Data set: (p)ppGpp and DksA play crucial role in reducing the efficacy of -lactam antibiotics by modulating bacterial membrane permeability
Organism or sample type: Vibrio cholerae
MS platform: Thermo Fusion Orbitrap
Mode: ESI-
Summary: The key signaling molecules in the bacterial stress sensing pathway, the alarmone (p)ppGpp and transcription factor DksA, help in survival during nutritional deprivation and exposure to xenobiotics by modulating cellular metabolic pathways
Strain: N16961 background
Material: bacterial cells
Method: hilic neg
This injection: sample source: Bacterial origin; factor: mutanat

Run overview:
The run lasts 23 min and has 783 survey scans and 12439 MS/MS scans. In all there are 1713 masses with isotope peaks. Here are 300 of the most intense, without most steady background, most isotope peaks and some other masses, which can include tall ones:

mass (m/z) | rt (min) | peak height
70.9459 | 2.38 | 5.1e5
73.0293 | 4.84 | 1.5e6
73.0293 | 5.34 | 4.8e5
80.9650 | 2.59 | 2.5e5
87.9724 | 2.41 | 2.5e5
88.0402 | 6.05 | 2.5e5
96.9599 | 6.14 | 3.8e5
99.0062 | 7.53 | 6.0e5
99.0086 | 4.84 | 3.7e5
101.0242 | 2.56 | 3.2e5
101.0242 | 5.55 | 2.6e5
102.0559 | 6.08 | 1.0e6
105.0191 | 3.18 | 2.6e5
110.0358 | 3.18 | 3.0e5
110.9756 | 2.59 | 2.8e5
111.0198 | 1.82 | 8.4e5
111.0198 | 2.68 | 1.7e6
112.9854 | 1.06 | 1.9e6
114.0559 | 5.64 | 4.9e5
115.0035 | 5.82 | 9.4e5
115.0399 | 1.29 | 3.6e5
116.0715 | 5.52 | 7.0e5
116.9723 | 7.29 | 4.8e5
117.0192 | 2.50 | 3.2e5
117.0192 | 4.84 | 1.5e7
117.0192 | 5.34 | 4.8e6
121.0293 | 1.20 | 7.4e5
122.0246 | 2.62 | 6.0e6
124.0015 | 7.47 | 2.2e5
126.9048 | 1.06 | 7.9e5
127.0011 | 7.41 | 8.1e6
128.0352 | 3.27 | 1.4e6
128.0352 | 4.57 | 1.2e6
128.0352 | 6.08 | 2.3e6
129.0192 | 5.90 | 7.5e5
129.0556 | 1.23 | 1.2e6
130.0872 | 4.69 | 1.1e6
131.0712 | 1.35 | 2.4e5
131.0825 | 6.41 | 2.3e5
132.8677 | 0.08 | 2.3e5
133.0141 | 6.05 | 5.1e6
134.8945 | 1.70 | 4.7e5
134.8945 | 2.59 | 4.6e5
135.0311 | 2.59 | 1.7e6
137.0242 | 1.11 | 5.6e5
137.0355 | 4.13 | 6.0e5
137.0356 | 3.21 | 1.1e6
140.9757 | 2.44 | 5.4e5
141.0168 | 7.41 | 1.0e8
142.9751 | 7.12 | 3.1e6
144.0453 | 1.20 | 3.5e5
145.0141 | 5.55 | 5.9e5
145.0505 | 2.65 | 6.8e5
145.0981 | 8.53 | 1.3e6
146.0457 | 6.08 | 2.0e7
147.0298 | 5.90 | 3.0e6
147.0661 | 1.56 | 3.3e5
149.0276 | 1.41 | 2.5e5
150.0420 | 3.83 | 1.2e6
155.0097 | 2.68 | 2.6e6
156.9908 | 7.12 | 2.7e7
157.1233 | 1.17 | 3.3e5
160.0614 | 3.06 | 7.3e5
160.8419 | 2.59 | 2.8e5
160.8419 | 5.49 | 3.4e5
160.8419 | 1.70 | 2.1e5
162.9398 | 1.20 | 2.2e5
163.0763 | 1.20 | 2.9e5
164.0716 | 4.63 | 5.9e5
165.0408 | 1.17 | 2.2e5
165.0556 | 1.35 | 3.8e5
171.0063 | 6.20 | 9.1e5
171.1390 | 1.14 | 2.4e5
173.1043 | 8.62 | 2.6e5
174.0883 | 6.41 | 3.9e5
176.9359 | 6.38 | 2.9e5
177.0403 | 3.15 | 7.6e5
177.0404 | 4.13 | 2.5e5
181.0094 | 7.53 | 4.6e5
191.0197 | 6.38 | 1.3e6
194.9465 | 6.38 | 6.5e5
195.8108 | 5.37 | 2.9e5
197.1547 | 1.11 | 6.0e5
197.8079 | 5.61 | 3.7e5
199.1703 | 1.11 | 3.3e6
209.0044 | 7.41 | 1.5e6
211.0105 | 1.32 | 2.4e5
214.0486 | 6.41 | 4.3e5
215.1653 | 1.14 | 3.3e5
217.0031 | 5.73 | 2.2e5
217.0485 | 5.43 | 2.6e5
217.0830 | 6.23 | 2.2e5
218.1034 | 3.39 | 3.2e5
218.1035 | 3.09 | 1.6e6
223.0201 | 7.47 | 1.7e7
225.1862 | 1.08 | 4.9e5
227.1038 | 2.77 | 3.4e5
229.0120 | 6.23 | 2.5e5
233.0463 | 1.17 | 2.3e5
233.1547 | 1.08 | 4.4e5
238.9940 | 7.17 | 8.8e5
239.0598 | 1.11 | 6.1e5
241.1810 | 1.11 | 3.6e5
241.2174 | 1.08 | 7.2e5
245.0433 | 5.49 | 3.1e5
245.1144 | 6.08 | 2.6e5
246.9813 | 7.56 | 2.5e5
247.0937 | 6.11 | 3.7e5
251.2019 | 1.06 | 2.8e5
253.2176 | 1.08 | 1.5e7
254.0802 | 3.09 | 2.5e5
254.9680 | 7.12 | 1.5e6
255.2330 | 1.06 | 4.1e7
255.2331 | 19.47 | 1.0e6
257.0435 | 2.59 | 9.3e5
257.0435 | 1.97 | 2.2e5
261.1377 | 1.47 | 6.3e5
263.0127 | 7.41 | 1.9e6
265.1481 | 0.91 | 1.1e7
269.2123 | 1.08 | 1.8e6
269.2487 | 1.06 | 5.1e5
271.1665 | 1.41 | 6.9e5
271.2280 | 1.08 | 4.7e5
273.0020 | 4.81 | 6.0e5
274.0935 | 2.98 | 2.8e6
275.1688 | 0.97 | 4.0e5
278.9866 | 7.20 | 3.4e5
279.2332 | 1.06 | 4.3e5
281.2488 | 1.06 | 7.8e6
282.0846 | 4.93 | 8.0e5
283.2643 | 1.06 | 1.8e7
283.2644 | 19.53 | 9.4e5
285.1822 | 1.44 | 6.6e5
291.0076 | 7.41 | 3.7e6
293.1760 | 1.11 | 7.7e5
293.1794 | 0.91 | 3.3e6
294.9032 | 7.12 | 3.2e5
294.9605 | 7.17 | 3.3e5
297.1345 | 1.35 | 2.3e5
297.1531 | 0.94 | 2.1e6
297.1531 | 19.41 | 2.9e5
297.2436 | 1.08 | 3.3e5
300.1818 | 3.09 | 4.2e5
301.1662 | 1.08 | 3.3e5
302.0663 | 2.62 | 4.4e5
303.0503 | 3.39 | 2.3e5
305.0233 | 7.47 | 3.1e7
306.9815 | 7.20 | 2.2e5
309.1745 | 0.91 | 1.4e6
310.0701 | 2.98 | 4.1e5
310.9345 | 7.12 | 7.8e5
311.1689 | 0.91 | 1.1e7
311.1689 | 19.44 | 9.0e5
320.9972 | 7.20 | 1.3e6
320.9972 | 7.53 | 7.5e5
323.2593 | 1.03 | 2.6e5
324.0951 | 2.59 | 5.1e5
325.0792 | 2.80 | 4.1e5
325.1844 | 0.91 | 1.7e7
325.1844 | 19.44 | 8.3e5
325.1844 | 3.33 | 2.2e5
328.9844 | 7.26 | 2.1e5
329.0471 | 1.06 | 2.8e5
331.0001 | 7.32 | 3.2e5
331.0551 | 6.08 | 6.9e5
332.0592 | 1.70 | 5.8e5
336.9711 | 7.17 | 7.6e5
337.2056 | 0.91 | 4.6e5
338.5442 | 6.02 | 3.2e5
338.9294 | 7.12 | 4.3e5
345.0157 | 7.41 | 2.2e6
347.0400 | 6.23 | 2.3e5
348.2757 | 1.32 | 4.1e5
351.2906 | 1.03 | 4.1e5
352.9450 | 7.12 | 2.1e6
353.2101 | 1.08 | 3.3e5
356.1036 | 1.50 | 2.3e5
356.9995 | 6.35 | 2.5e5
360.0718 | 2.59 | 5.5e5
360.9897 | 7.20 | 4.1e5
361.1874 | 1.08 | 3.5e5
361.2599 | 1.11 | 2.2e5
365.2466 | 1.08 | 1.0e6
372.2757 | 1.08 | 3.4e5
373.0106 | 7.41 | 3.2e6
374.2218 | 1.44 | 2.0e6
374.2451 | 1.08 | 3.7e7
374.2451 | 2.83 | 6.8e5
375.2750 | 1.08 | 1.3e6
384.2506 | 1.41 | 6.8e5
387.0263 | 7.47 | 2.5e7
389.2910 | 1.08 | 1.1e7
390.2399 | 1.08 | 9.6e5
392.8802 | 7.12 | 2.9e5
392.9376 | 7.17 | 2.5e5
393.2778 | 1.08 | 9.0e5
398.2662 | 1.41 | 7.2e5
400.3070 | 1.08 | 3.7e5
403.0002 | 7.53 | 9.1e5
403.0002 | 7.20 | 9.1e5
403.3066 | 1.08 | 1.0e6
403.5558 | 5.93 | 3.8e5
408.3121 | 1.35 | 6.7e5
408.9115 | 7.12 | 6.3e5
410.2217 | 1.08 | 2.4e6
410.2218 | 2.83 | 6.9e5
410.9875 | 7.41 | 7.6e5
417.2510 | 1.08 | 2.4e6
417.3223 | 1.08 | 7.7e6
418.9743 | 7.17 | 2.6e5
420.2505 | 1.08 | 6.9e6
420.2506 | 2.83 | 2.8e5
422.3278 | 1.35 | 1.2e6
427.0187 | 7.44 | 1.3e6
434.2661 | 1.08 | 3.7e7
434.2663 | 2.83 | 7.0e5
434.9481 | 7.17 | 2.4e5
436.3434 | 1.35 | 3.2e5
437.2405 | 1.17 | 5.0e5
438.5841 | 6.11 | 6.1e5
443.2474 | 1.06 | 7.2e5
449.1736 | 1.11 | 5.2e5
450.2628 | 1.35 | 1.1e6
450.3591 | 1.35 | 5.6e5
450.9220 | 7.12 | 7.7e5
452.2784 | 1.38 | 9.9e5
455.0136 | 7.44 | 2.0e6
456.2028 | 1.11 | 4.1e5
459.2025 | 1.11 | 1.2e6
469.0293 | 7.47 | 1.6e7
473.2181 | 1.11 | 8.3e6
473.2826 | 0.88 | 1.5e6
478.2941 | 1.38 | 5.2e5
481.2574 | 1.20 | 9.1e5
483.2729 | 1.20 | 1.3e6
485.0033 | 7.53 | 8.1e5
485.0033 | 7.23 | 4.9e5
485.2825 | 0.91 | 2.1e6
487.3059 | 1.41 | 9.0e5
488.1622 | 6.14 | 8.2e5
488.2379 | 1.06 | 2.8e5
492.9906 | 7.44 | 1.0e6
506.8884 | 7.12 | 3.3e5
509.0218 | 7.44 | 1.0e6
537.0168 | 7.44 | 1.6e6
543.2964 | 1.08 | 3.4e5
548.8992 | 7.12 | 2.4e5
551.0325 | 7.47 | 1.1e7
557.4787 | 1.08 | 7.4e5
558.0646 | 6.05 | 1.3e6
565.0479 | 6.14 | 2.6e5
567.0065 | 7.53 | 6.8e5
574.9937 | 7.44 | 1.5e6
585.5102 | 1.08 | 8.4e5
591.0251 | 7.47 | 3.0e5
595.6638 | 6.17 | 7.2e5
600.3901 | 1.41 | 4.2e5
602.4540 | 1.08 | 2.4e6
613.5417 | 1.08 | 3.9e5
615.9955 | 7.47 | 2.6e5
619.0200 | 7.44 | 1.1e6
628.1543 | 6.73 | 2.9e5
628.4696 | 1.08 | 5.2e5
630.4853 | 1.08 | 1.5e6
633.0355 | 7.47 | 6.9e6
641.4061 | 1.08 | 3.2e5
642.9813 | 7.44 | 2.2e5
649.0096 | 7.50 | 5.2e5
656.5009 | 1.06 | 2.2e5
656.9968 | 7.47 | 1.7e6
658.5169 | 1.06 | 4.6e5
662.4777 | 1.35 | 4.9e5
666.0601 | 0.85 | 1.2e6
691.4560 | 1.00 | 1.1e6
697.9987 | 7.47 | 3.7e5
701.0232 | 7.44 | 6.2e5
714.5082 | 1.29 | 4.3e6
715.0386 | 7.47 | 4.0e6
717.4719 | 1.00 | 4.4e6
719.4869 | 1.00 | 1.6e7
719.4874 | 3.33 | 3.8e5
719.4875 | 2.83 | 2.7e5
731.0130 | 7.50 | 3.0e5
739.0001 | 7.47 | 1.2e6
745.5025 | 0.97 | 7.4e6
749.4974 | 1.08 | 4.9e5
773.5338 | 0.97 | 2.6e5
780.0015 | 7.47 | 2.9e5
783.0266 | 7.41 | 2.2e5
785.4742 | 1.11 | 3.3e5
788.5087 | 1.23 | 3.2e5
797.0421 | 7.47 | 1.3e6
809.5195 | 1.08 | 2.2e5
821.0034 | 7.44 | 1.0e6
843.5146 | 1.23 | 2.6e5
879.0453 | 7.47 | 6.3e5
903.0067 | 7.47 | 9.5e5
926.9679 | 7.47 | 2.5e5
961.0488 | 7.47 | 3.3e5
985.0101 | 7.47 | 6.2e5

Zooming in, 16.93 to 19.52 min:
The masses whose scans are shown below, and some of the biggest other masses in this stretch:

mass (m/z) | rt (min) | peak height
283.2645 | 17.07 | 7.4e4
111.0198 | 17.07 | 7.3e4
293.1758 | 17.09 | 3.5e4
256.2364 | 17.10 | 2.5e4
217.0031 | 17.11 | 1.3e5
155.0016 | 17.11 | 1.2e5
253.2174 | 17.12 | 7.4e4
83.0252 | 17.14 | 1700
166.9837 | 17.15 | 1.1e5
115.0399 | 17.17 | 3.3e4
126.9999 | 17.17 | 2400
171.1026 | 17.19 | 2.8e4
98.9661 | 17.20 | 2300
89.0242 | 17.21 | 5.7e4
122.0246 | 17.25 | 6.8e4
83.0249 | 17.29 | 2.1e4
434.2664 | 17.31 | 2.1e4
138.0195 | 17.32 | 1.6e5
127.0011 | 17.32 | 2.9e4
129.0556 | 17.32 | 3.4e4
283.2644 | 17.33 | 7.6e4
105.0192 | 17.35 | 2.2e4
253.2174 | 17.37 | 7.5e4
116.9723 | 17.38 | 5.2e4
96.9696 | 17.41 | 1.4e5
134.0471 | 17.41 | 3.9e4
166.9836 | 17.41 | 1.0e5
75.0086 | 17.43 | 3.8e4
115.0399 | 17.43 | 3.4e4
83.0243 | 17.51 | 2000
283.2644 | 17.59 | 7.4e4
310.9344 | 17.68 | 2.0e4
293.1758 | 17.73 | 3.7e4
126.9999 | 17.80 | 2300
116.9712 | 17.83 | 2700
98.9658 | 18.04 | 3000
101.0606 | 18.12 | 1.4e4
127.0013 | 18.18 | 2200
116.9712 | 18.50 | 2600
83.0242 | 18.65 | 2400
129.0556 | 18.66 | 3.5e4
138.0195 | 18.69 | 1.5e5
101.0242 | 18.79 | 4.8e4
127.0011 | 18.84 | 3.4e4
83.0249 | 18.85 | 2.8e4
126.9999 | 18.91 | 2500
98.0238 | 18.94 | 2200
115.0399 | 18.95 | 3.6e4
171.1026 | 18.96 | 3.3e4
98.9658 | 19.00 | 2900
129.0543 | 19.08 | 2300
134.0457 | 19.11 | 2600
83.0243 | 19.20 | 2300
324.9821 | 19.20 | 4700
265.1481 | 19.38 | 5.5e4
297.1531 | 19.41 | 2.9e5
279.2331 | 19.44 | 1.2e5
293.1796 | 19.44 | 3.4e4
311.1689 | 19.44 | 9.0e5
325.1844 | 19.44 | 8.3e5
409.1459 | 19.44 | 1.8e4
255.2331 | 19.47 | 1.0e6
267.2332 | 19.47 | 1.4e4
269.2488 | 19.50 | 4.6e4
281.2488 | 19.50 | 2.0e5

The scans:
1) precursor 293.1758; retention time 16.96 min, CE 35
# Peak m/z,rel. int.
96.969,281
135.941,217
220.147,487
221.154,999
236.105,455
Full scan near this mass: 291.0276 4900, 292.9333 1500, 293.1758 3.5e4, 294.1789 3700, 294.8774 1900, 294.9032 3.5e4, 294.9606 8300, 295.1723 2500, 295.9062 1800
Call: Ion formula C17H25O4-; adduct and structure open.
Annotated peaks:
- 236.105: C13H16O4-•
- 221.154: C14H21O2- (loss of C3H4O2)
- 220.147: C14H20O2-•

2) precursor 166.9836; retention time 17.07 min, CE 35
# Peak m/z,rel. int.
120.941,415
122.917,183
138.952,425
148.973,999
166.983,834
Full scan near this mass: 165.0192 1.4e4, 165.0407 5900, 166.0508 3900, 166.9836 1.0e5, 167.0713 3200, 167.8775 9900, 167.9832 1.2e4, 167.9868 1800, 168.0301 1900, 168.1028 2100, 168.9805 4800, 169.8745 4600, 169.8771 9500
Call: Likely inorganic or metal-containing ion. A better scan would help confirm this.

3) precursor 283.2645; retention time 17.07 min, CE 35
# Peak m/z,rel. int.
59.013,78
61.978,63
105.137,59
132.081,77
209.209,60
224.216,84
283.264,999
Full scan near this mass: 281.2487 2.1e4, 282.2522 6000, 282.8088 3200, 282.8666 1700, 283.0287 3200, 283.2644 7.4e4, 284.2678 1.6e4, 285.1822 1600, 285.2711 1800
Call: Ion formula probably C18H35O2-.

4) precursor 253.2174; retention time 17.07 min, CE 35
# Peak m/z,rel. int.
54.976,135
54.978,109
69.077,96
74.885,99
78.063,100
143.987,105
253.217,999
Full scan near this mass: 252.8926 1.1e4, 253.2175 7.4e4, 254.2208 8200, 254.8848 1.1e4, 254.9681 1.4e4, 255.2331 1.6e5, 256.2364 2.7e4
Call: Ion formula probably C16H29O2-.

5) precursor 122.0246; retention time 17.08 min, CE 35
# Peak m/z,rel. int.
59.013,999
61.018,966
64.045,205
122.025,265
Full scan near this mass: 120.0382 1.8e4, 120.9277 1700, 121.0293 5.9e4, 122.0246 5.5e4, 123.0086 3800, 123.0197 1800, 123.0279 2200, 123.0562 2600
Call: Ion formula C6H4NO2-; adduct and structure open. A better scan would help confirm this.

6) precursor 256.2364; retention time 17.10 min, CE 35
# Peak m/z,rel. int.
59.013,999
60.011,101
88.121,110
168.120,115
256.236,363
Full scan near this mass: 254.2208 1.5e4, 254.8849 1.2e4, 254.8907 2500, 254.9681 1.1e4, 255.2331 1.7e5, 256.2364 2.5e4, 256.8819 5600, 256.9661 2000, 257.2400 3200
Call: Ion C16H31O2-, likely [M-H]- of C16H32O2; structure open. What was isolated is the M+1 isotope of that ion.

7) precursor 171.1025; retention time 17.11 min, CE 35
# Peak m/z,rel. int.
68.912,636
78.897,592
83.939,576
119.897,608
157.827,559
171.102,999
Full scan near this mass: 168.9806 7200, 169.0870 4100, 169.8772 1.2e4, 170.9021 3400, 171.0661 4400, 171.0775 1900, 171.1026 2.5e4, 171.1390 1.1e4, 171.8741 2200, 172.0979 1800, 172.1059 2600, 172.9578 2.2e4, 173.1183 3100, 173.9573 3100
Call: Ion formula probably C9H15O3-. A better scan would help confirm this. Much of the strong signal is not assigned to this ion.

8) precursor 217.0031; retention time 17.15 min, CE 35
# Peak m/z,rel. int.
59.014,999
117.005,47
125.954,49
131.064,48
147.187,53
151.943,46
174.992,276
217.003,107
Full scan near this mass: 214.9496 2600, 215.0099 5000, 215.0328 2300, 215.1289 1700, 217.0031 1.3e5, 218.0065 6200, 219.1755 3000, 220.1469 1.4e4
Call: Precursor loses C2H2O to 174.992.

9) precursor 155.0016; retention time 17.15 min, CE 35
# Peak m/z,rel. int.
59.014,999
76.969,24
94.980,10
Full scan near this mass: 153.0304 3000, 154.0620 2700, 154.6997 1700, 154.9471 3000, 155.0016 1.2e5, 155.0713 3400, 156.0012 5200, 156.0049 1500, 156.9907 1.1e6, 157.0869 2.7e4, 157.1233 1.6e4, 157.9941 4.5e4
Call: Ion formula probably C3H7O5S-. This spectrum alone may not be enough to confirm it.
Possible structures for C3H8O5S [M-H]- (probability):
- 0.45 LLQ, O=S(=O)(O)CC(O)CO
- 0.03 2,2-dihydroxypropane-1-sulfonic acid, CC(O)(O)CS(=O)(=O)O
- 0.52 not listed
Annotated peaks:
- 59.014: C2H3O2- (loss of CH4O3S)

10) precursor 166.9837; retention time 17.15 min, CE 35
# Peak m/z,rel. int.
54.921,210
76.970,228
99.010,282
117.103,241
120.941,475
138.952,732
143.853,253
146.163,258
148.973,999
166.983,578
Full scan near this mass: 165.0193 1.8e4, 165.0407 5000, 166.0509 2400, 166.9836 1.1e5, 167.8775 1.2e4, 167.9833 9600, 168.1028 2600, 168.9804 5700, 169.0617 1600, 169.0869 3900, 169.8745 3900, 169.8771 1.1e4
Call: Likely inorganic or metal-containing ion.

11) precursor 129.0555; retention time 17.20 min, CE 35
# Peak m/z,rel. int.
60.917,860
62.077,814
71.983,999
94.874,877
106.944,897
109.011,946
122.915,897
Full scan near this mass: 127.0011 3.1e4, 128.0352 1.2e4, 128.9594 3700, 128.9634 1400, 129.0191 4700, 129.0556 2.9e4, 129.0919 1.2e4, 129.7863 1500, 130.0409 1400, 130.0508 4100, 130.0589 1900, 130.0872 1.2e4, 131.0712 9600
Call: Ion formula probably C6H9O3-. A better scan would help confirm this. Much of the strong signal is not assigned to this ion.

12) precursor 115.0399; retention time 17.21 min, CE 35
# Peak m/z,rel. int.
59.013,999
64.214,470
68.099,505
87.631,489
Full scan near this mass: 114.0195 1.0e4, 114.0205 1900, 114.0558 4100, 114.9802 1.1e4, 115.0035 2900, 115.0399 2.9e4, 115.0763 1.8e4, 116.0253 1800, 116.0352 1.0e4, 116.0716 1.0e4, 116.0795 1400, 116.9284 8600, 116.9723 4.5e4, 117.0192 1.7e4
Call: Ion formula C5H7O3-; adduct and structure open. A better scan would help confirm this. Much of the strong signal is not assigned to this ion. The spectrum may be mixed.

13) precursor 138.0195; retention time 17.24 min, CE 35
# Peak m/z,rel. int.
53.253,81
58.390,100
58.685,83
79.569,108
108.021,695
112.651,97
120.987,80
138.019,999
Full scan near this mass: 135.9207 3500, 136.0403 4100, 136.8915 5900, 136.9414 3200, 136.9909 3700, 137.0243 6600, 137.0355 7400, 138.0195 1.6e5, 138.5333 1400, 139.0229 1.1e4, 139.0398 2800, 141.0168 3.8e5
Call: Ion formula C6H4NO3-; adduct and structure open. A better scan would help confirm this.

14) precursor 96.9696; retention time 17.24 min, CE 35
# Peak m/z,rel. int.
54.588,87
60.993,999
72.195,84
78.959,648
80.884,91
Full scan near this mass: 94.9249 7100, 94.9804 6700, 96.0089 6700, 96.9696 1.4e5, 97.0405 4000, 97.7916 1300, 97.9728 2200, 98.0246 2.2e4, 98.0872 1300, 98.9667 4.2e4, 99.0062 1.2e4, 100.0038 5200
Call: Ion CH2ClO3-, likely [M-H]- of CH3ClO3; structure open. A better scan would help confirm this.
Possible structures (probability):
- 0.21 chloromethanetriol, OC(O)(O)Cl as [M-H]-
- 0.07 Carbonic acid, O=C(O)O as [M+Cl]-
- 0.72 not listed
Annotated peaks:
- 78.959: CClO2- (loss of H2O)
- 60.993: CHO3- (loss of HCl)

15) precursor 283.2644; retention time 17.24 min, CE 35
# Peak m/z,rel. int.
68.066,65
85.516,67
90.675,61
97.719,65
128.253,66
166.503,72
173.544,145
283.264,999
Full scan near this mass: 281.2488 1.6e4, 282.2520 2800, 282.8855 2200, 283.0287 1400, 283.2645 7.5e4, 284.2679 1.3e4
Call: Ion formula probably C18H35O2-. A better scan would help confirm this.

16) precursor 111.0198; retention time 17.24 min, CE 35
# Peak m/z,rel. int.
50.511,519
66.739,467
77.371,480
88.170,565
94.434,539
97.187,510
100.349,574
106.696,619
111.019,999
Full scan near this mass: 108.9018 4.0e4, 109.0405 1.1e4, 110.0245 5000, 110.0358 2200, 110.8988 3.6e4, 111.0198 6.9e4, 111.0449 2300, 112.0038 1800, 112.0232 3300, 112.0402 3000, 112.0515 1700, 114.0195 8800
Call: Ion formula probably C4H3N2O2-. A better scan would help confirm this. Much of the strong signal is not assigned to this ion.

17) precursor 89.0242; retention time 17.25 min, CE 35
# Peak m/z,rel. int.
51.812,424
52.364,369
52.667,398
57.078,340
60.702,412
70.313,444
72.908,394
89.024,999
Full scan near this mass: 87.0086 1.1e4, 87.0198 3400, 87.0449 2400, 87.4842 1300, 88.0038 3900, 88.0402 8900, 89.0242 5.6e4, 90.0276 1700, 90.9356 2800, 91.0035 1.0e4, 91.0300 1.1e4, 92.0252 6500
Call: Ion formula C3H5O3-; adduct and structure open. May be an in-source fragment. Much of the strong signal is not assigned to this ion.

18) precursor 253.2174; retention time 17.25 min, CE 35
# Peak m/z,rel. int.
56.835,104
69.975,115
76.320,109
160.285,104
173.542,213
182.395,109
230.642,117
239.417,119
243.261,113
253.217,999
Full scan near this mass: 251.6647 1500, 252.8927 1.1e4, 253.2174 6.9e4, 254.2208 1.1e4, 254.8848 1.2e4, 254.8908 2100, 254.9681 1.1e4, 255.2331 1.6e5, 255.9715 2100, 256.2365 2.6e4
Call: Ion formula probably C16H29O2-. A better scan would help confirm this. Much of the strong signal is not assigned to this ion.

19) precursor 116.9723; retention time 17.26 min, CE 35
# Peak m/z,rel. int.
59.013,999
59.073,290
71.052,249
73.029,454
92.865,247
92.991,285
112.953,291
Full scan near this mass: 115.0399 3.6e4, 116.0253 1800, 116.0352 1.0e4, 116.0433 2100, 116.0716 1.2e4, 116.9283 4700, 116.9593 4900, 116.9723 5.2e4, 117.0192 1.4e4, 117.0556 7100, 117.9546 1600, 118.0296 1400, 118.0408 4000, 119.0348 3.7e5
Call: Unknown.

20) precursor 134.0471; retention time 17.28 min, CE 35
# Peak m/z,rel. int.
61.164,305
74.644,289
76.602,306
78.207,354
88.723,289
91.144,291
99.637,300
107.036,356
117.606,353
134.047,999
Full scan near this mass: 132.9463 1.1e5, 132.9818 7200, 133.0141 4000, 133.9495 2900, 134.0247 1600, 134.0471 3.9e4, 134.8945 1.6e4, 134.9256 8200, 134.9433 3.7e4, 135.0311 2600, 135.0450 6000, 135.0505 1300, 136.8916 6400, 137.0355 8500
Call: Ion formula C5H4N5-; adduct and structure open. A better scan would help confirm this. Much of the strong signal is not assigned to this ion.

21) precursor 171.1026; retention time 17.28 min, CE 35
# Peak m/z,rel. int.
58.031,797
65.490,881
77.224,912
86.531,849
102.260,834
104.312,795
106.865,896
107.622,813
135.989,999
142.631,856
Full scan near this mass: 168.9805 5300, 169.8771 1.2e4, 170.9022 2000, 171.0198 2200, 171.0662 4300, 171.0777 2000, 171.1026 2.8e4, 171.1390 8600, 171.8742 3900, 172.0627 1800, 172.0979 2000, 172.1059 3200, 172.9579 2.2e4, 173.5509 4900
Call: Ion formula probably C9H15O3-. A better scan would help confirm this. Much of the strong signal is not assigned to this ion.

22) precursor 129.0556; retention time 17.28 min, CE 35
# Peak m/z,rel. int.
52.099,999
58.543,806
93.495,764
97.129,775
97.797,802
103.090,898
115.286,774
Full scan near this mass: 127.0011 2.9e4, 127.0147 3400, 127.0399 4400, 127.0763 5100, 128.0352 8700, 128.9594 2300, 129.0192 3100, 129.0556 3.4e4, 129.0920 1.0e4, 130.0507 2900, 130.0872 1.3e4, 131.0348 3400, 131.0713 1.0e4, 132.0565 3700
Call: Ion formula C6H9O3-; adduct and structure open. A better scan would help confirm this. Much of the strong signal is not assigned to this ion.

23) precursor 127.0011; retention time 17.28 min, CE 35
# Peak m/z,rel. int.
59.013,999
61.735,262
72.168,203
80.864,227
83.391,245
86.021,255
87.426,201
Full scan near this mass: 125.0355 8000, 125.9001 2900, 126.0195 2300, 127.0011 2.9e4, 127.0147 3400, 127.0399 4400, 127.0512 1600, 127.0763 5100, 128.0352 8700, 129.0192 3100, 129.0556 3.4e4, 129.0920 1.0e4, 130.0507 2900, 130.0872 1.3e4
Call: Ion formula probably C3H4NaO4-. This ion alone may not settle the call. Much of the strong signal is not assigned to this ion.

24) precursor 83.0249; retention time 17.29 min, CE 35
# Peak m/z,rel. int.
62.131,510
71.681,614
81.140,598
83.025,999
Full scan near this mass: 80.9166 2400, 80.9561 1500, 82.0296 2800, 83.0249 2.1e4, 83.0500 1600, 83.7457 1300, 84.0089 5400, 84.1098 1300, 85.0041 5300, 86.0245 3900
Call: Ion formula probably C3H3N2O-. A better scan would help confirm this. Much of the strong signal is not assigned to this ion.

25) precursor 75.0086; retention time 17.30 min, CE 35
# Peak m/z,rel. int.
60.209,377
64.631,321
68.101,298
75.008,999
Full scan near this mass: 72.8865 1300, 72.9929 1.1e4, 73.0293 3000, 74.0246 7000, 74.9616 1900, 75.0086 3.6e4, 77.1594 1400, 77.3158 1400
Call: Ion formula probably C2H3O3-. May be an in-source fragment.

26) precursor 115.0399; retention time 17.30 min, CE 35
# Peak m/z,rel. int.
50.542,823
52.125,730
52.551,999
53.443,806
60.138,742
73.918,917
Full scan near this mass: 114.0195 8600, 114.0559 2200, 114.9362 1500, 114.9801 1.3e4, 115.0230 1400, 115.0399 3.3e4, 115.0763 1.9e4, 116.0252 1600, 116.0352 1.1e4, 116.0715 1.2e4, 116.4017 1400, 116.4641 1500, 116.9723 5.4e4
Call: Ion formula C5H7O3-; adduct and structure open. A better scan would help confirm this. Much of the strong signal is not assigned to this ion. The spectrum may be mixed.

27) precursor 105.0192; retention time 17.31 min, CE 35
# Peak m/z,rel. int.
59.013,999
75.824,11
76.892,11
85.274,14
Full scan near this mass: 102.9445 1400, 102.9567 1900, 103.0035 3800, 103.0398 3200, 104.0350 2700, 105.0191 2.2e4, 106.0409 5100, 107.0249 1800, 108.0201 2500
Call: Ion formula C3H5O4-; adduct and structure open. A better scan would help confirm this.
Annotated peaks:
- 59.013: C2H3O2- (loss of CH2O2)

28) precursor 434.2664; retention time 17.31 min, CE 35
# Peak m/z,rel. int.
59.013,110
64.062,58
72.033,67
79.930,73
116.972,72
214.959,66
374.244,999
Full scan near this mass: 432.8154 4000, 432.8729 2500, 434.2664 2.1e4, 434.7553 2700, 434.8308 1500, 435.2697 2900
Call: Ion formula probably C23H36N3O5-.
Annotated peaks:
- 374.244: C21H32N3O3- (loss of C2H4O2)
- 59.013: C2H3O2-

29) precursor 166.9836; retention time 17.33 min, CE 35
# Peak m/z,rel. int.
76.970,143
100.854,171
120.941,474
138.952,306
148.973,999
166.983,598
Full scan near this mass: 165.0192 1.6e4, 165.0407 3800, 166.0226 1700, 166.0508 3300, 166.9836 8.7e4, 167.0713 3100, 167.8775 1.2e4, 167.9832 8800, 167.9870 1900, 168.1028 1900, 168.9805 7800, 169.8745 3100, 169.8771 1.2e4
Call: Likely inorganic or metal-containing ion.

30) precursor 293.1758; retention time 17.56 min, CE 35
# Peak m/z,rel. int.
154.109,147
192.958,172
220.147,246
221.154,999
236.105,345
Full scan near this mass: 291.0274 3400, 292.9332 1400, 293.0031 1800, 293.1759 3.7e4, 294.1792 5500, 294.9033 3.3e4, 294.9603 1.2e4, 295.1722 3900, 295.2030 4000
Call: Ion formula C17H25O4-; adduct and structure open. Likely class: Prenol lipids.
Annotated peaks:
- 236.105: C13H16O4-•
- 221.154: C14H21O2- (loss of C3H4O2)
- 220.147: C14H20O2-•

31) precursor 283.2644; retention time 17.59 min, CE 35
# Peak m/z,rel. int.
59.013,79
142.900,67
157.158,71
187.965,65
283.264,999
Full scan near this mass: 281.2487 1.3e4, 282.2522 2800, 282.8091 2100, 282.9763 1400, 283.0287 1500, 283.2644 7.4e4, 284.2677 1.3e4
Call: Ion formula C18H35O2-; adduct and structure open.
Annotated peaks:
- 283.264: C18H35O2- precursor
- 157.158: C10H21O-
- 59.013: C2H3O2-

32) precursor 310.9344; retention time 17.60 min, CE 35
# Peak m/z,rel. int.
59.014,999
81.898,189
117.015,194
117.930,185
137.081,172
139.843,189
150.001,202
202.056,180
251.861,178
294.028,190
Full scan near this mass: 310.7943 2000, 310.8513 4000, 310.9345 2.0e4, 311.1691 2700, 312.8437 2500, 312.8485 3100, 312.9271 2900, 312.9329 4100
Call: Precursor loses C3H9N to 251.861.

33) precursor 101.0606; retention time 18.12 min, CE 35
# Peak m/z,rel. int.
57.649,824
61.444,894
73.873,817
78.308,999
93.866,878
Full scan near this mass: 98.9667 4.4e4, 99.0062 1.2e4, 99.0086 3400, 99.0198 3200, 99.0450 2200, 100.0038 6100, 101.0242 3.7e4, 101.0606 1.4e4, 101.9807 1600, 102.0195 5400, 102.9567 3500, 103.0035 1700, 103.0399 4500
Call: Ion formula probably C5H9O2-. May be an in-source fragment. Much of the strong signal is not assigned to this ion. The spectrum may be mixed.

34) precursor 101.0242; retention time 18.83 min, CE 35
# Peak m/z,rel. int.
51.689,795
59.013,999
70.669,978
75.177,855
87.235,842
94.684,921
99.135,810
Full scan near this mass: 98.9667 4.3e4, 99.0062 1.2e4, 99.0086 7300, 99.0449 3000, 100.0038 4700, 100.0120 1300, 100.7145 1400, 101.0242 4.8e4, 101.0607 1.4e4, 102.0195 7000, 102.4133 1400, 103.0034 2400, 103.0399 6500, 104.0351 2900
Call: Ion formula C4H5O3-; adduct and structure open. A better scan would help confirm this. Much of the strong signal is not assigned to this ion.

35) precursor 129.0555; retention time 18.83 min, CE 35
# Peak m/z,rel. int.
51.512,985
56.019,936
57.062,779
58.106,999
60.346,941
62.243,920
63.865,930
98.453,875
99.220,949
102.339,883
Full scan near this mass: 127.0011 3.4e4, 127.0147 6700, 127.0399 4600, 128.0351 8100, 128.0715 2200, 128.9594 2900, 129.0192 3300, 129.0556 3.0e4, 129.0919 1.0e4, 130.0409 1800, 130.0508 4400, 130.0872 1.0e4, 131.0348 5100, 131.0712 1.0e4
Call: Ion formula probably C6H9O3-. A better scan would help confirm this. Much of the strong signal is not assigned to this ion.

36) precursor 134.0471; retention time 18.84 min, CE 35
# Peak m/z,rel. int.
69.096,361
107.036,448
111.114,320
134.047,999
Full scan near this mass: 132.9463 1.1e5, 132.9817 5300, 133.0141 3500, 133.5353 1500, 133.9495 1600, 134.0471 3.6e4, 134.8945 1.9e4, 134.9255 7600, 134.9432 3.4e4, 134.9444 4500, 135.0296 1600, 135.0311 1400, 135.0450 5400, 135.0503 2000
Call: Ion formula C5H4N5-; adduct and structure open. A better scan would help confirm this.

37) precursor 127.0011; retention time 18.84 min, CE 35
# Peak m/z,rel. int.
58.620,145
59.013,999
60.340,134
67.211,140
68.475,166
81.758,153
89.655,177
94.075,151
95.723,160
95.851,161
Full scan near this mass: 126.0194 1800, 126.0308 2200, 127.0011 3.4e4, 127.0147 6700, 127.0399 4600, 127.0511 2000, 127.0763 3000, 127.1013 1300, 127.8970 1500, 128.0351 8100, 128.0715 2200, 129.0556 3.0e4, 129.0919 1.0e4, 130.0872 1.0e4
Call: Ion formula probably C3H4NaO4-. This ion alone may not settle the call. Much of the strong signal is not assigned to this ion.

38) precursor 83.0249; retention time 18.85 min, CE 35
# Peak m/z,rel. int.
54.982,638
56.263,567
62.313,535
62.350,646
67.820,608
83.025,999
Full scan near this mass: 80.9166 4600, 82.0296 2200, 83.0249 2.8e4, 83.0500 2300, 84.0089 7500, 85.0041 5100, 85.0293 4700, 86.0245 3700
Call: Ion formula probably C3H3N2O-. A better scan would help confirm this. Much of the strong signal is not assigned to this ion.

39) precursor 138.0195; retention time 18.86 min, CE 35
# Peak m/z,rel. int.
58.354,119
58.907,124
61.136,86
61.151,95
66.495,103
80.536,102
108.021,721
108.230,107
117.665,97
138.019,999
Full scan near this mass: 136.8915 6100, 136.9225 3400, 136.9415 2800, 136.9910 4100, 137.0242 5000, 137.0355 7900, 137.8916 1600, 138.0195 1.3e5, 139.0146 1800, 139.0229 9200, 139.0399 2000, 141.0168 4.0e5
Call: Ion formula C6H4NO3-; adduct and structure open. A better scan would help confirm this.

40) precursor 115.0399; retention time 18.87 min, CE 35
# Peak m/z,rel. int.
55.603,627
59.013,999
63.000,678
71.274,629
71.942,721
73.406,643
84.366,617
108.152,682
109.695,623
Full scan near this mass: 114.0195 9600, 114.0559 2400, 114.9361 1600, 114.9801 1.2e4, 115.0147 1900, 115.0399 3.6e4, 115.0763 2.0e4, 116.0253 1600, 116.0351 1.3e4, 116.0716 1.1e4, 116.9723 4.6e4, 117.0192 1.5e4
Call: Ion formula C5H7O3-; adduct and structure open. A better scan would help confirm this. Much of the strong signal is not assigned to this ion. The spectrum may be mixed.

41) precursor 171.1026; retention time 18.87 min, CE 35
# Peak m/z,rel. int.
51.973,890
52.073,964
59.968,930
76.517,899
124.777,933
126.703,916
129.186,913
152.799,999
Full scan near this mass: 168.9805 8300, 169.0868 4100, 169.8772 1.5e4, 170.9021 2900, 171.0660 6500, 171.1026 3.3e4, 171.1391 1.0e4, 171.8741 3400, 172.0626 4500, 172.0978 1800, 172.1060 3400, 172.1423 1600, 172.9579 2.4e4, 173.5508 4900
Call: Ion formula probably C9H15O3-. Much of the strong signal is not assigned to this ion.

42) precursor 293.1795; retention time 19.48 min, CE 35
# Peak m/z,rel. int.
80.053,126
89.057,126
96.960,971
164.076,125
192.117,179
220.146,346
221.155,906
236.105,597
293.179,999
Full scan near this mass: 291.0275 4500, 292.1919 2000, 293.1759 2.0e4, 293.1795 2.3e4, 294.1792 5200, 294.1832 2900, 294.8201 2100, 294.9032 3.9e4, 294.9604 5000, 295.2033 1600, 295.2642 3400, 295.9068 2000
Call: [M-H]-, C14H30O4S, CCCCCCCCCCCCCCOS(=O)(=O)O, Myristyl sulfate [level 2] Branching and double-bond position are not determined by this spectrum. (Organic sulfuric acids and derivatives).
Annotated peaks:
- 293.179: C14H29O4S- precursor
- 221.155: C14H21O2-
- 96.960: HO4S-

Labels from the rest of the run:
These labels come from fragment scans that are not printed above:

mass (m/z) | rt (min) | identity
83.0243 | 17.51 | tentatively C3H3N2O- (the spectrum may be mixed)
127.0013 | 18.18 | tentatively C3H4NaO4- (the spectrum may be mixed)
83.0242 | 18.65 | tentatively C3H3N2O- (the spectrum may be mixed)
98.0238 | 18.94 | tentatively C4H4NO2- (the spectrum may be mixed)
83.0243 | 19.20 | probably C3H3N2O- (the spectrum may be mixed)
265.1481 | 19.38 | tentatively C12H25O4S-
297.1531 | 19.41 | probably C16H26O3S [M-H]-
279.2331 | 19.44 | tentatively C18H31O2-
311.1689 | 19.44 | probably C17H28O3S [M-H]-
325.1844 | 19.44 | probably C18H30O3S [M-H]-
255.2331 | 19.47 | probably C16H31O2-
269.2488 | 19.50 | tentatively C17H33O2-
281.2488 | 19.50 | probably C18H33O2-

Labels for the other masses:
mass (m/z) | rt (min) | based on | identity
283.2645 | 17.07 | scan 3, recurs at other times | tentatively C18H35O2- (perhaps background, or a peak's tail)
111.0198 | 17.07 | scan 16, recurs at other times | tentatively C4H3N2O2- (the spectrum may be mixed) (perhaps background, or a peak's tail)
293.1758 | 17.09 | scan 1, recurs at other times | C17H25O4- (perhaps background, or a peak's tail)
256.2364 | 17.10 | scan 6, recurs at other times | perhaps an isotope peak of C16H31O2- (perhaps background, or a peak's tail)
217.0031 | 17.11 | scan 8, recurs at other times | unassigned (perhaps background, or a peak's tail)
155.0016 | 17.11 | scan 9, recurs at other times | tentatively C3H7O5S- (perhaps background, or a peak's tail)
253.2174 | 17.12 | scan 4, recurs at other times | tentatively C16H29O2- (perhaps background, or a peak's tail)
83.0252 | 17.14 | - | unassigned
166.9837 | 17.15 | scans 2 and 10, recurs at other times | probably an inorganic or metal-containing ion (perhaps background, or a peak's tail)
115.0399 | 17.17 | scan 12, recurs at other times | probably C5H7O3- (the spectrum may be mixed) (perhaps background, or a peak's tail)
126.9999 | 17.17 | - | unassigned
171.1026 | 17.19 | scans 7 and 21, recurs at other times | tentatively C9H15O3- (the spectrum may be mixed) (perhaps background, or a peak's tail)
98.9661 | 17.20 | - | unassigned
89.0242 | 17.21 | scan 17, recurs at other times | probably C3H5O3- (the spectrum may be mixed) (perhaps background, or a peak's tail)
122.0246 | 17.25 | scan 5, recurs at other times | probably C6H4NO2- (perhaps background, or a peak's tail)
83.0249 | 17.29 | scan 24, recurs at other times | tentatively C3H3N2O- (the spectrum may be mixed) (perhaps background, or a peak's tail)
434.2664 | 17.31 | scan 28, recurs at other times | tentatively C23H36N3O5- (perhaps background, or a peak's tail)
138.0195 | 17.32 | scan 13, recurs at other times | probably C6H4NO3- (perhaps background, or a peak's tail)
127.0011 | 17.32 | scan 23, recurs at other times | tentatively C3H4NaO4- (the spectrum may be mixed) (perhaps background, or a peak's tail)
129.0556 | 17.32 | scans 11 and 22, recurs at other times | tentatively C6H9O3- (the spectrum may be mixed) (perhaps background, or a peak's tail)
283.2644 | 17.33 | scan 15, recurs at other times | tentatively C18H35O2- (perhaps background, or a peak's tail)
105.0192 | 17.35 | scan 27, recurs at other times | probably C3H5O4- (perhaps background, or a peak's tail)
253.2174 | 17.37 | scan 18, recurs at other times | tentatively C16H29O2- (the spectrum may be mixed) (perhaps background, or a peak's tail)
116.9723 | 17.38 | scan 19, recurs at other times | unassigned (perhaps background, or a peak's tail)
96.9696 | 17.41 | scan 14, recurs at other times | probably CH3ClO3 [M-H]- (perhaps background, or a peak's tail)
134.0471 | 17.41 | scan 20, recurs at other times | probably C5H4N5- (the spectrum may be mixed) (perhaps background, or a peak's tail)
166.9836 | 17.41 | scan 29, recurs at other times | probably an inorganic or metal-containing ion (perhaps background, or a peak's tail)
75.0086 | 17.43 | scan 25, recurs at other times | tentatively C2H3O3- (perhaps background, or a peak's tail)
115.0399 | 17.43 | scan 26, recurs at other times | probably C5H7O3- (the spectrum may be mixed) (perhaps background, or a peak's tail)
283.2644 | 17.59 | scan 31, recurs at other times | C18H35O2- (perhaps background, or a peak's tail)
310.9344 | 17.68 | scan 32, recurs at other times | unassigned (perhaps background, or a peak's tail)
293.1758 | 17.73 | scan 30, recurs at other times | C17H25O4- (perhaps background, or a peak's tail)
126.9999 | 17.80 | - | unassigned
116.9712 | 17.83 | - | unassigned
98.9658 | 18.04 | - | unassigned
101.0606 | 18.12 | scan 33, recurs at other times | tentatively C5H9O2- (the spectrum may be mixed) (perhaps background, or a peak's tail)
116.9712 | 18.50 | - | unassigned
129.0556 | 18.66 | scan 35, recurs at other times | tentatively C6H9O3- (the spectrum may be mixed) (perhaps background, or a peak's tail)
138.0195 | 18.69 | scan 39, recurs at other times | probably C6H4NO3- (perhaps background, or a peak's tail)
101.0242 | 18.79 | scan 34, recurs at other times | probably C4H5O3- (the spectrum may be mixed) (perhaps background, or a peak's tail)
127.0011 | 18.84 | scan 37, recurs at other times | tentatively C3H4NaO4- (the spectrum may be mixed) (perhaps background, or a peak's tail)
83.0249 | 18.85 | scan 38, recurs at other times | tentatively C3H3N2O- (the spectrum may be mixed) (perhaps background, or a peak's tail)
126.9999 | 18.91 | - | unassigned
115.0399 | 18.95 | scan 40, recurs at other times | probably C5H7O3- (the spectrum may be mixed) (perhaps background, or a peak's tail)
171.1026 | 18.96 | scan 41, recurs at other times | tentatively C9H15O3- (the spectrum may be mixed) (perhaps background, or a peak's tail)
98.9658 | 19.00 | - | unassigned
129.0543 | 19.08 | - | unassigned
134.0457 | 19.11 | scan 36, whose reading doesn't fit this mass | unassigned
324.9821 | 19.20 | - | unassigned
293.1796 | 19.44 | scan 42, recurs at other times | putatively Myristyl sulfate or an isomer, C14H30O4S [M-H]-, usually a lab contaminant (perhaps background, or a peak's tail)
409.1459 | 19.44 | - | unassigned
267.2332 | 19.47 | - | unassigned